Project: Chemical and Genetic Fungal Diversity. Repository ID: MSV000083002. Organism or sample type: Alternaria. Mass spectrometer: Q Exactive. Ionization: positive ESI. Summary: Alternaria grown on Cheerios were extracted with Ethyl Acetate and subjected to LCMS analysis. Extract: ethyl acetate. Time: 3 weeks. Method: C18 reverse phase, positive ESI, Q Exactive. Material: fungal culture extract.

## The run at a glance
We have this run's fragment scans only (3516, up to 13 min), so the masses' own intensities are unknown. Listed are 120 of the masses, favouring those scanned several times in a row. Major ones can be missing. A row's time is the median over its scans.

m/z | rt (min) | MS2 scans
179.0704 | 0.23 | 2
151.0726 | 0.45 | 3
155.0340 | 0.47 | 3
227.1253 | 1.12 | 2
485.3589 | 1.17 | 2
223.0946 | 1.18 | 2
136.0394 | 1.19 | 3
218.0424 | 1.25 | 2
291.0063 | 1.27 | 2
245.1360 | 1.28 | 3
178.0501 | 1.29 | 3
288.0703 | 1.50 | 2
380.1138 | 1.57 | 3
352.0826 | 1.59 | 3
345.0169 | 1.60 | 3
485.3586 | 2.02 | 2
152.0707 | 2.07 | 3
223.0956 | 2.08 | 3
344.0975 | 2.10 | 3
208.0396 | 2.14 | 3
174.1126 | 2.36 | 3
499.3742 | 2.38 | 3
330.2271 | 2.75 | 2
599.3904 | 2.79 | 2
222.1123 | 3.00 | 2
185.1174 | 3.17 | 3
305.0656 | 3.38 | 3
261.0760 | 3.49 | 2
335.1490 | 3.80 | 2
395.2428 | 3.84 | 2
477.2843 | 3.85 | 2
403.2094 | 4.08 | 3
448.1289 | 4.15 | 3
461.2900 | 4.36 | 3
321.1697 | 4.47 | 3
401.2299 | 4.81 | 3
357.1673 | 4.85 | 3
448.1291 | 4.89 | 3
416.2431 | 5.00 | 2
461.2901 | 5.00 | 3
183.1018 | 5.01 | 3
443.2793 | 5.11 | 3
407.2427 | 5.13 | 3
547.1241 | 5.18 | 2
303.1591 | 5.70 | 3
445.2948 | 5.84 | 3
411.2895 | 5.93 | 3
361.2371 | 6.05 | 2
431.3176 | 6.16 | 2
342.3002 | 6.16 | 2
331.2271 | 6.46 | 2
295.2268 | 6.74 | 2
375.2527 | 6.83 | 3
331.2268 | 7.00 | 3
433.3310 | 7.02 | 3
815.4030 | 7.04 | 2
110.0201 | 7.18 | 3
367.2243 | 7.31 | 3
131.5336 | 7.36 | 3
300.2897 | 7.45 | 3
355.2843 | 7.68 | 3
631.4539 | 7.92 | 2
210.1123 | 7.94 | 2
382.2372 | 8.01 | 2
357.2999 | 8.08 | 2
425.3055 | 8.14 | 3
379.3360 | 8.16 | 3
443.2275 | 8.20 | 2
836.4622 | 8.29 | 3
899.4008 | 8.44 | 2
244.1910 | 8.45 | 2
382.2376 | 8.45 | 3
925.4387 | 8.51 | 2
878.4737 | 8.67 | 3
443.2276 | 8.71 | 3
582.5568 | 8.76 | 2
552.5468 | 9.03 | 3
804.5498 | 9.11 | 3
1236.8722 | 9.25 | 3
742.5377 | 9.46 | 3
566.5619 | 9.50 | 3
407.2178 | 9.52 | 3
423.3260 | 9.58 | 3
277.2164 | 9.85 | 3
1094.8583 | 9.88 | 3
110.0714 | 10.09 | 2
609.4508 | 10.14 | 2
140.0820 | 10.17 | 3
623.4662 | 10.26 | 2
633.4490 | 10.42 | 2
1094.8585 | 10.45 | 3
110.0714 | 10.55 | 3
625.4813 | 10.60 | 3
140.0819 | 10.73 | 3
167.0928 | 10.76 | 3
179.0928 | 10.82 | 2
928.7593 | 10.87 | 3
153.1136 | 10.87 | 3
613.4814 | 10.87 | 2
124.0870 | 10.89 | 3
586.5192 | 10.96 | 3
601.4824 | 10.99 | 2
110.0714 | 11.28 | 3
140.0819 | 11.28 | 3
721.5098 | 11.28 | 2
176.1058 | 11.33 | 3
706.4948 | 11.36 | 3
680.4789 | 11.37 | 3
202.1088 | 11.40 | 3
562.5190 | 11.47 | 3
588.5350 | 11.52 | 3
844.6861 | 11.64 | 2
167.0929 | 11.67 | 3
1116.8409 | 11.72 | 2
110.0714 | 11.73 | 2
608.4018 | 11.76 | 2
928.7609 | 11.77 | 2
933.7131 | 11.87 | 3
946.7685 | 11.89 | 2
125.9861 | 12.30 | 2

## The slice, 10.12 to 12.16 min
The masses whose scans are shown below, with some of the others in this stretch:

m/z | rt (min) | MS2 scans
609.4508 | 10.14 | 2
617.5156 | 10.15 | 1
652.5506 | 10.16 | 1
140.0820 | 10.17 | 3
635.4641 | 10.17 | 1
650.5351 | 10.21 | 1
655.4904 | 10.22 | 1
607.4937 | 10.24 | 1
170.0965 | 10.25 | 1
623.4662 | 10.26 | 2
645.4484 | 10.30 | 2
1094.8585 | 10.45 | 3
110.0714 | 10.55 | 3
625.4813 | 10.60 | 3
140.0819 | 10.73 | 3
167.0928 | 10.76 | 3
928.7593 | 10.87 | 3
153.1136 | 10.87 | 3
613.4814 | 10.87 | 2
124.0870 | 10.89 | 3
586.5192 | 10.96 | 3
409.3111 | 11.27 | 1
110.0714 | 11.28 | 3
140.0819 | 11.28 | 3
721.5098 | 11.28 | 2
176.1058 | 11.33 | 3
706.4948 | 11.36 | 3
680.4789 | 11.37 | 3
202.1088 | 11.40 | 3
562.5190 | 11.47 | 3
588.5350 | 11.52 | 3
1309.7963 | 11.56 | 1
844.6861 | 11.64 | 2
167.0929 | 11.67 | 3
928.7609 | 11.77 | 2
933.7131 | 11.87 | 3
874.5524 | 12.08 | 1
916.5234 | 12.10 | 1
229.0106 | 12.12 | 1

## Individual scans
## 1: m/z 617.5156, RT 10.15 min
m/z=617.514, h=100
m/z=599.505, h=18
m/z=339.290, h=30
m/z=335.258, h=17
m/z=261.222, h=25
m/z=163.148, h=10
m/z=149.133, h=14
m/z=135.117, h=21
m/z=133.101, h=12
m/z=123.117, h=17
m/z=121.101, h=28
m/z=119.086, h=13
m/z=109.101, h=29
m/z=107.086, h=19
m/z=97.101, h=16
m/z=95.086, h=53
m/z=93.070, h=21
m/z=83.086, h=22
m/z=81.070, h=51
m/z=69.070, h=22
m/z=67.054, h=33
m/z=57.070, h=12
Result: Tentative composition C39H69O5+.
Annotated peaks: 57.070 C4H9+; 67.054 C5H7+; 69.070 C5H9+; 81.070 C6H9+; 83.086 C6H11+; 93.070 C7H9+; 95.086 C7H11+; 97.101 C7H13+; 107.086 C8H11+; 109.101 C8H13+; 119.086 C9H11+; 121.101 C9H13+; 123.117 C9H15+; 133.101 C10H13+; 135.117 C10H15+; 149.133 C11H17+; 163.148 C12H19+; 261.222 C18H29O+; 335.258 C21H35O3+; 339.290 C21H39O3+; 599.505 C39H67O4+ loss of H2O; 617.514 precursor

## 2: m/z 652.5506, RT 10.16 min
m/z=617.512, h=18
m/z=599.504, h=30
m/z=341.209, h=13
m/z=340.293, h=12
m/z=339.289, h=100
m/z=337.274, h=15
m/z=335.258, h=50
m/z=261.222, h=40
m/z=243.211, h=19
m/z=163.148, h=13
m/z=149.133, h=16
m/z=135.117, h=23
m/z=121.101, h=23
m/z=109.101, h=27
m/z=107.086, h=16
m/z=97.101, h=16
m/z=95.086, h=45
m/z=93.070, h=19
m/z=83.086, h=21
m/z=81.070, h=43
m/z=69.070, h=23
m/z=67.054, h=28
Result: Tentative composition C39H74NO6+.
Annotated peaks: 67.054 C5H7+; 69.070 C5H9+; 81.070 C6H9+; 83.086 C6H11+; 93.070 C7H9+; 95.086 C7H11+; 97.101 C7H13+; 107.086 C8H11+; 109.101 C8H13+; 121.101 C9H13+; 135.117 C10H15+; 149.133 C11H17+; 163.148 C12H19+; 243.211 C18H27+; 261.222 C18H29O+; 335.258 C21H35O3+; 337.274 C21H37O3+; 339.289 C21H39O3+; 599.504 C39H67O4+ loss of 2 H2O + NH3; 617.512 C39H69O5+ loss of H2O + NH3

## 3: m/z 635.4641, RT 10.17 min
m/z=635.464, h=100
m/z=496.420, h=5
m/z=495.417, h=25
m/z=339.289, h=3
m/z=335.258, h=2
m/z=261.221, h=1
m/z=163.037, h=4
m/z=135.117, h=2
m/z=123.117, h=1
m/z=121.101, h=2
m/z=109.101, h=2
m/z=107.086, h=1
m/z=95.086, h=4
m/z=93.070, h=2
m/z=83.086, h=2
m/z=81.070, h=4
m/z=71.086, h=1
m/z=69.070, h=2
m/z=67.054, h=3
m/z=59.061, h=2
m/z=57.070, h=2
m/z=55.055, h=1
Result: Small ions: 135.117 C10H15+, 121.101 C9H13+, 109.101 C8H13+, 107.086 C8H11+, 95.086 C7H11+, 93.070 C7H9+, 83.086 C6H11+, 81.070 C6H9+, 71.086 C5H11+, 69.070 C5H9+, 67.054 C5H7+, 59.061 C2H7N2+, 57.070 C4H9+. No confident formula. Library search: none.

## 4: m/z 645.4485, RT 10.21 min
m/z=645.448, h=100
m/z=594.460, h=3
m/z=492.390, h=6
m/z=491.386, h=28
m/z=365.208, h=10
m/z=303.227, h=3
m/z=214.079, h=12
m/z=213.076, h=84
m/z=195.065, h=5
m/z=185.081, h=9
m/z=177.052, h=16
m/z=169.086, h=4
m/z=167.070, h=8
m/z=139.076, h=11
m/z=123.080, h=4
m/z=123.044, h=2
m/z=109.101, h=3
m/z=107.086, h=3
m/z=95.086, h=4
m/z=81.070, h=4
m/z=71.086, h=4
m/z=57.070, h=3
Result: Tentative composition C37H66KO6+.
Annotated peaks: 71.086 C5H11+; 81.070 C6H9+; 95.086 C7H11+; 123.080 C8H11O+; 139.076 C8H11O2+; 167.070 C9H11O3+; 169.086 C9H13O3+; 185.081 C9H13O4+; 195.065 C10H11O4+; 213.076 C10H13O5+; 365.208 C19H34KO4+; 491.386 C29H56KO3+; 645.448 precursor

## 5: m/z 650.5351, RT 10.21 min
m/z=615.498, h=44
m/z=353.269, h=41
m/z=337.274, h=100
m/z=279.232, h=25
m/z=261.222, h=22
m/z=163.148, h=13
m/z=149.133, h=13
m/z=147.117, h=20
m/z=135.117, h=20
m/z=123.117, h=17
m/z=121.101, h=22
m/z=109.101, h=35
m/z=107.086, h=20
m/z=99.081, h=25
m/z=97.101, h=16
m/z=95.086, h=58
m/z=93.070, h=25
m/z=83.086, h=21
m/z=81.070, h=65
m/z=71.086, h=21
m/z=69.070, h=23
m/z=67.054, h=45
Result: Tentative composition C39H72NO6+.
Annotated peaks: 67.054 C5H7+; 69.070 C5H9+; 71.086 C5H11+; 81.070 C6H9+; 83.086 C6H11+; 93.070 C7H9+; 95.086 C7H11+; 97.101 C7H13+; 99.081 C6H11O+; 107.086 C8H11+; 109.101 C8H13+; 121.101 C9H13+; 123.117 C9H15+; 135.117 C10H15+; 147.117 C11H15+; 149.133 C11H17+; 163.148 C12H19+; 261.222 C18H29O+; 279.232 C18H31O2+; 337.274 C21H37O3+; 353.269 C21H37O4+; 615.498 C39H67O5+ loss of H2O + NH3

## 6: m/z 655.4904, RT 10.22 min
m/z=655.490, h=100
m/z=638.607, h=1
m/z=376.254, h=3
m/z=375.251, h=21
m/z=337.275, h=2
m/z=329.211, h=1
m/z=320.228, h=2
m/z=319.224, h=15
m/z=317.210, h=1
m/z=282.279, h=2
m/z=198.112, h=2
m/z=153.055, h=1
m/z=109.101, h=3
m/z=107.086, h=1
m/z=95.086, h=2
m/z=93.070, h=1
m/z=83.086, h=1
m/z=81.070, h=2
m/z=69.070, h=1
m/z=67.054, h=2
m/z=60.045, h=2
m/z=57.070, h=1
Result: Likely formula C39H68O6 ([M+Na]+, ion C39H68NaO6+).
Annotated peaks: 57.070 C4H9+; 67.054 C5H7+; 69.070 C5H9+; 81.070 C6H9+; 83.086 C6H11+; 93.070 C7H9+; 95.086 C7H11+; 107.086 C8H11+; 109.101 C8H13+; 153.055 C8H9O3+; 317.210 C18H30NaO3+; 319.224 C18H32NaO3+; 329.211 C21H29O3+; 337.275 C21H37O3+; 375.251 C21H36NaO4+; 655.490 precursor

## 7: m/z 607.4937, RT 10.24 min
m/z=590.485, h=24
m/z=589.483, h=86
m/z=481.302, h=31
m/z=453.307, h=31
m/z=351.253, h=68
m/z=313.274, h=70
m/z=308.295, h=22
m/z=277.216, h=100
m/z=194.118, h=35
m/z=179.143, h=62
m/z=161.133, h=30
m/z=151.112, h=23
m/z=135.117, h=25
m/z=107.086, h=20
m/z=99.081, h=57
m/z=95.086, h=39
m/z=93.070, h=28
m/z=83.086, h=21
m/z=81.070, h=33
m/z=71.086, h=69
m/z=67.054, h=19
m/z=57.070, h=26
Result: Tentative composition C37H67O6+.
Annotated peaks: 57.070 C4H9+; 67.054 C5H7+; 71.086 C5H11+; 81.070 C6H9+; 83.086 C6H11+; 93.070 C7H9+; 95.086 C7H11+; 99.081 C6H11O+; 107.086 C8H11+; 135.117 C10H15+; 151.112 C10H15O+; 161.133 C12H17+; 179.143 C12H19O+; 277.216 C18H29O2+; 313.274 C19H37O3+; 351.253 C21H35O4+; 589.483 C37H65O5+ loss of H2O

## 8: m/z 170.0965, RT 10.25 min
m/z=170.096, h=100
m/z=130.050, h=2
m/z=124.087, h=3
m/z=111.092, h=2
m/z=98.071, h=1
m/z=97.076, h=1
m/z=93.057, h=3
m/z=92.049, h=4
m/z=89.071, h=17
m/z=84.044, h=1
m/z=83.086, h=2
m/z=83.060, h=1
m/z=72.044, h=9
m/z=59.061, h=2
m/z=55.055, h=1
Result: The ion is C12H12N+.

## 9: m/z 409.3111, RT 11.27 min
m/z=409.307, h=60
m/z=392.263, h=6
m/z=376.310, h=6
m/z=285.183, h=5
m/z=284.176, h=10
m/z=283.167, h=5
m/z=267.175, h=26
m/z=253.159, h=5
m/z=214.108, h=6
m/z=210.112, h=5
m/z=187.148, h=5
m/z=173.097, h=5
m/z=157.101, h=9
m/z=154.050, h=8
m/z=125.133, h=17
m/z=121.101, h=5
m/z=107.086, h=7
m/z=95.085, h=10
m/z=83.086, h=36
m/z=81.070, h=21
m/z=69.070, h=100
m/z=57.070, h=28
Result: Candidate ion formulas, none certain: C28H41O2+, score 0.53. If C28H41O2+: fragments: 267.175 C19H23O+, 253.159 C18H21O+, 187.148 C14H19+, 173.097 C12H13O+, 157.101 C12H13+, 125.133 C9H17+, 121.101 C9H13+, 107.086 C8H11+, 95.085 C7H11+, 83.086 C6H11+, 81.070 C6H9+, 69.070 C5H9+, 57.070 C4H9+. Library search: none.

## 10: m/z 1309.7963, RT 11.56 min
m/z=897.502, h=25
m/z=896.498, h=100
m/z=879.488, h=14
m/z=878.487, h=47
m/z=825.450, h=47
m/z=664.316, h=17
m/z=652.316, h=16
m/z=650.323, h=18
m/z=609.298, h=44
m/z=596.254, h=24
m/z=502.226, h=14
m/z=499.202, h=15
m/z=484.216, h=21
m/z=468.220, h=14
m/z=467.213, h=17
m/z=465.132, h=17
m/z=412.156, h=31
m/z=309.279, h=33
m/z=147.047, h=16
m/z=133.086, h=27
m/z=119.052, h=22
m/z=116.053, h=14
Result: Small ions: 133.086 C6H13O3+. Often a marker: 133.086 (polyethylene glycol unit); isomers are possible. No confident formula. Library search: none.

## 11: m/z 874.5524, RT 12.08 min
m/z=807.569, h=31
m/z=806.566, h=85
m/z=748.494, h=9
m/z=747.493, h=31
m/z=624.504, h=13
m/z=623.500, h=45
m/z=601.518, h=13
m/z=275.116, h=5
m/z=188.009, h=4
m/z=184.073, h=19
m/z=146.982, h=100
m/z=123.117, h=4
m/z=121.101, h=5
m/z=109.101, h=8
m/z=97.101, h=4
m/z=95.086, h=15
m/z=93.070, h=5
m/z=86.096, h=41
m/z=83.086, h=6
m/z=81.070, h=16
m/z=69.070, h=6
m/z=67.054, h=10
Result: Small ions: 109.101 C8H13+, 95.086 C7H11+, 86.096 C5H12N+, 83.086 C6H11+, 81.070 C6H9+, 69.070 C5H9+, 67.054 C5H7+. No confident formula. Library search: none.

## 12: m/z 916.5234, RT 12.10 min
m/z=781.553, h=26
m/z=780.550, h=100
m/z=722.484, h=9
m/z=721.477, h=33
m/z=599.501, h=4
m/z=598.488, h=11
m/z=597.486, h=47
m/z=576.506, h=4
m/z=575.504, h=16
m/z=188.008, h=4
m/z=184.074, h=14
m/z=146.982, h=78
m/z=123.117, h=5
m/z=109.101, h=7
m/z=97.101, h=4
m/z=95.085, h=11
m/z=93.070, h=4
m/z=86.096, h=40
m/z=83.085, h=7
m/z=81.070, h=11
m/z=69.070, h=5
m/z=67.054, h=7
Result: Small ions: 109.101 C8H13+, 95.085 C7H11+, 86.096 C5H12N+, 83.085 C6H11+, 81.070 C6H9+, 69.070 C5H9+, 67.054 C5H7+. No confident formula. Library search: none.

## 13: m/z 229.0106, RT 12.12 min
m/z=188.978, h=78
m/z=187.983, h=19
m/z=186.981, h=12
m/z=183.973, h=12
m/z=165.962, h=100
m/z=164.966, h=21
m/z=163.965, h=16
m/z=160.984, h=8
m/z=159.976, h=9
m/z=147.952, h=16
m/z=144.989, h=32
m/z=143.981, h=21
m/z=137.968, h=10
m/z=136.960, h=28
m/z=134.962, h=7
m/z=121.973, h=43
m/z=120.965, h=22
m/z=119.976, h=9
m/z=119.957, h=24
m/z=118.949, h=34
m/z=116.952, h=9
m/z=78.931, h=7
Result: Likely inorganic or metal-containing ion.

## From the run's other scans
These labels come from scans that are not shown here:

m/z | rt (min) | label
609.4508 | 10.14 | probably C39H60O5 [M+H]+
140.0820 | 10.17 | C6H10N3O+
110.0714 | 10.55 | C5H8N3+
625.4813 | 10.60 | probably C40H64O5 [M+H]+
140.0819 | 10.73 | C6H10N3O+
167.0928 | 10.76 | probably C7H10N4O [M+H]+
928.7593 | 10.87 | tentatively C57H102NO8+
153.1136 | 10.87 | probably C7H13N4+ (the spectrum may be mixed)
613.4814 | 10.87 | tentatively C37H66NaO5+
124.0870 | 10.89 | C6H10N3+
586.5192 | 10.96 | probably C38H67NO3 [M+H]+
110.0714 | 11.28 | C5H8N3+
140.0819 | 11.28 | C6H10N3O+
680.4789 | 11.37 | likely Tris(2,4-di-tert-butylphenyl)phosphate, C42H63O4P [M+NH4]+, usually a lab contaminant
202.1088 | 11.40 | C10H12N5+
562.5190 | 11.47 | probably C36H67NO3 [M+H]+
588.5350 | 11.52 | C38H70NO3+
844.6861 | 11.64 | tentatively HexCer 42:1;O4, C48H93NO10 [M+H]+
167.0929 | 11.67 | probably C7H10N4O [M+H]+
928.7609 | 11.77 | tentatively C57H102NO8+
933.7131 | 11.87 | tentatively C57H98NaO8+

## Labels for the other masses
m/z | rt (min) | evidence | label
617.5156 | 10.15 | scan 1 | tentatively C39H69O5+
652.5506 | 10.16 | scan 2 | tentatively C39H74NO6+
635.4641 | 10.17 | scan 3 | no label
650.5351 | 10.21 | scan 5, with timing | probably [M+NH4]+ of the molecule that gives 655.4904 (C39H68O6)
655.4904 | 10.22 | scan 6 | probably C39H68O6 [M+Na]+
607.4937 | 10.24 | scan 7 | tentatively C37H67O6+
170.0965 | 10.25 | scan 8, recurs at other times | probably C12H12N+ (perhaps background, or a peak's tail)
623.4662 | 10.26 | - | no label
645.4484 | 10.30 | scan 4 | tentatively C37H66KO6+
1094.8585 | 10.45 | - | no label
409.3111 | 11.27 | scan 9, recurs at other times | no label (perhaps background, or a peak's tail)
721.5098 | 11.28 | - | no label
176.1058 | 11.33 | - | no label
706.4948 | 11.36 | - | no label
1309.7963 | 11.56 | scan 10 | no label
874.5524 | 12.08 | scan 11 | no label
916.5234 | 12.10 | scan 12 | no label
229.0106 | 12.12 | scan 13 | probably an inorganic or metal-containing ion

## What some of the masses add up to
- At 10.22 min, 2 masses probably come from one molecule, C39H68O6: 655.4904 [M+Na]+ and 650.5351 [M+NH4]+.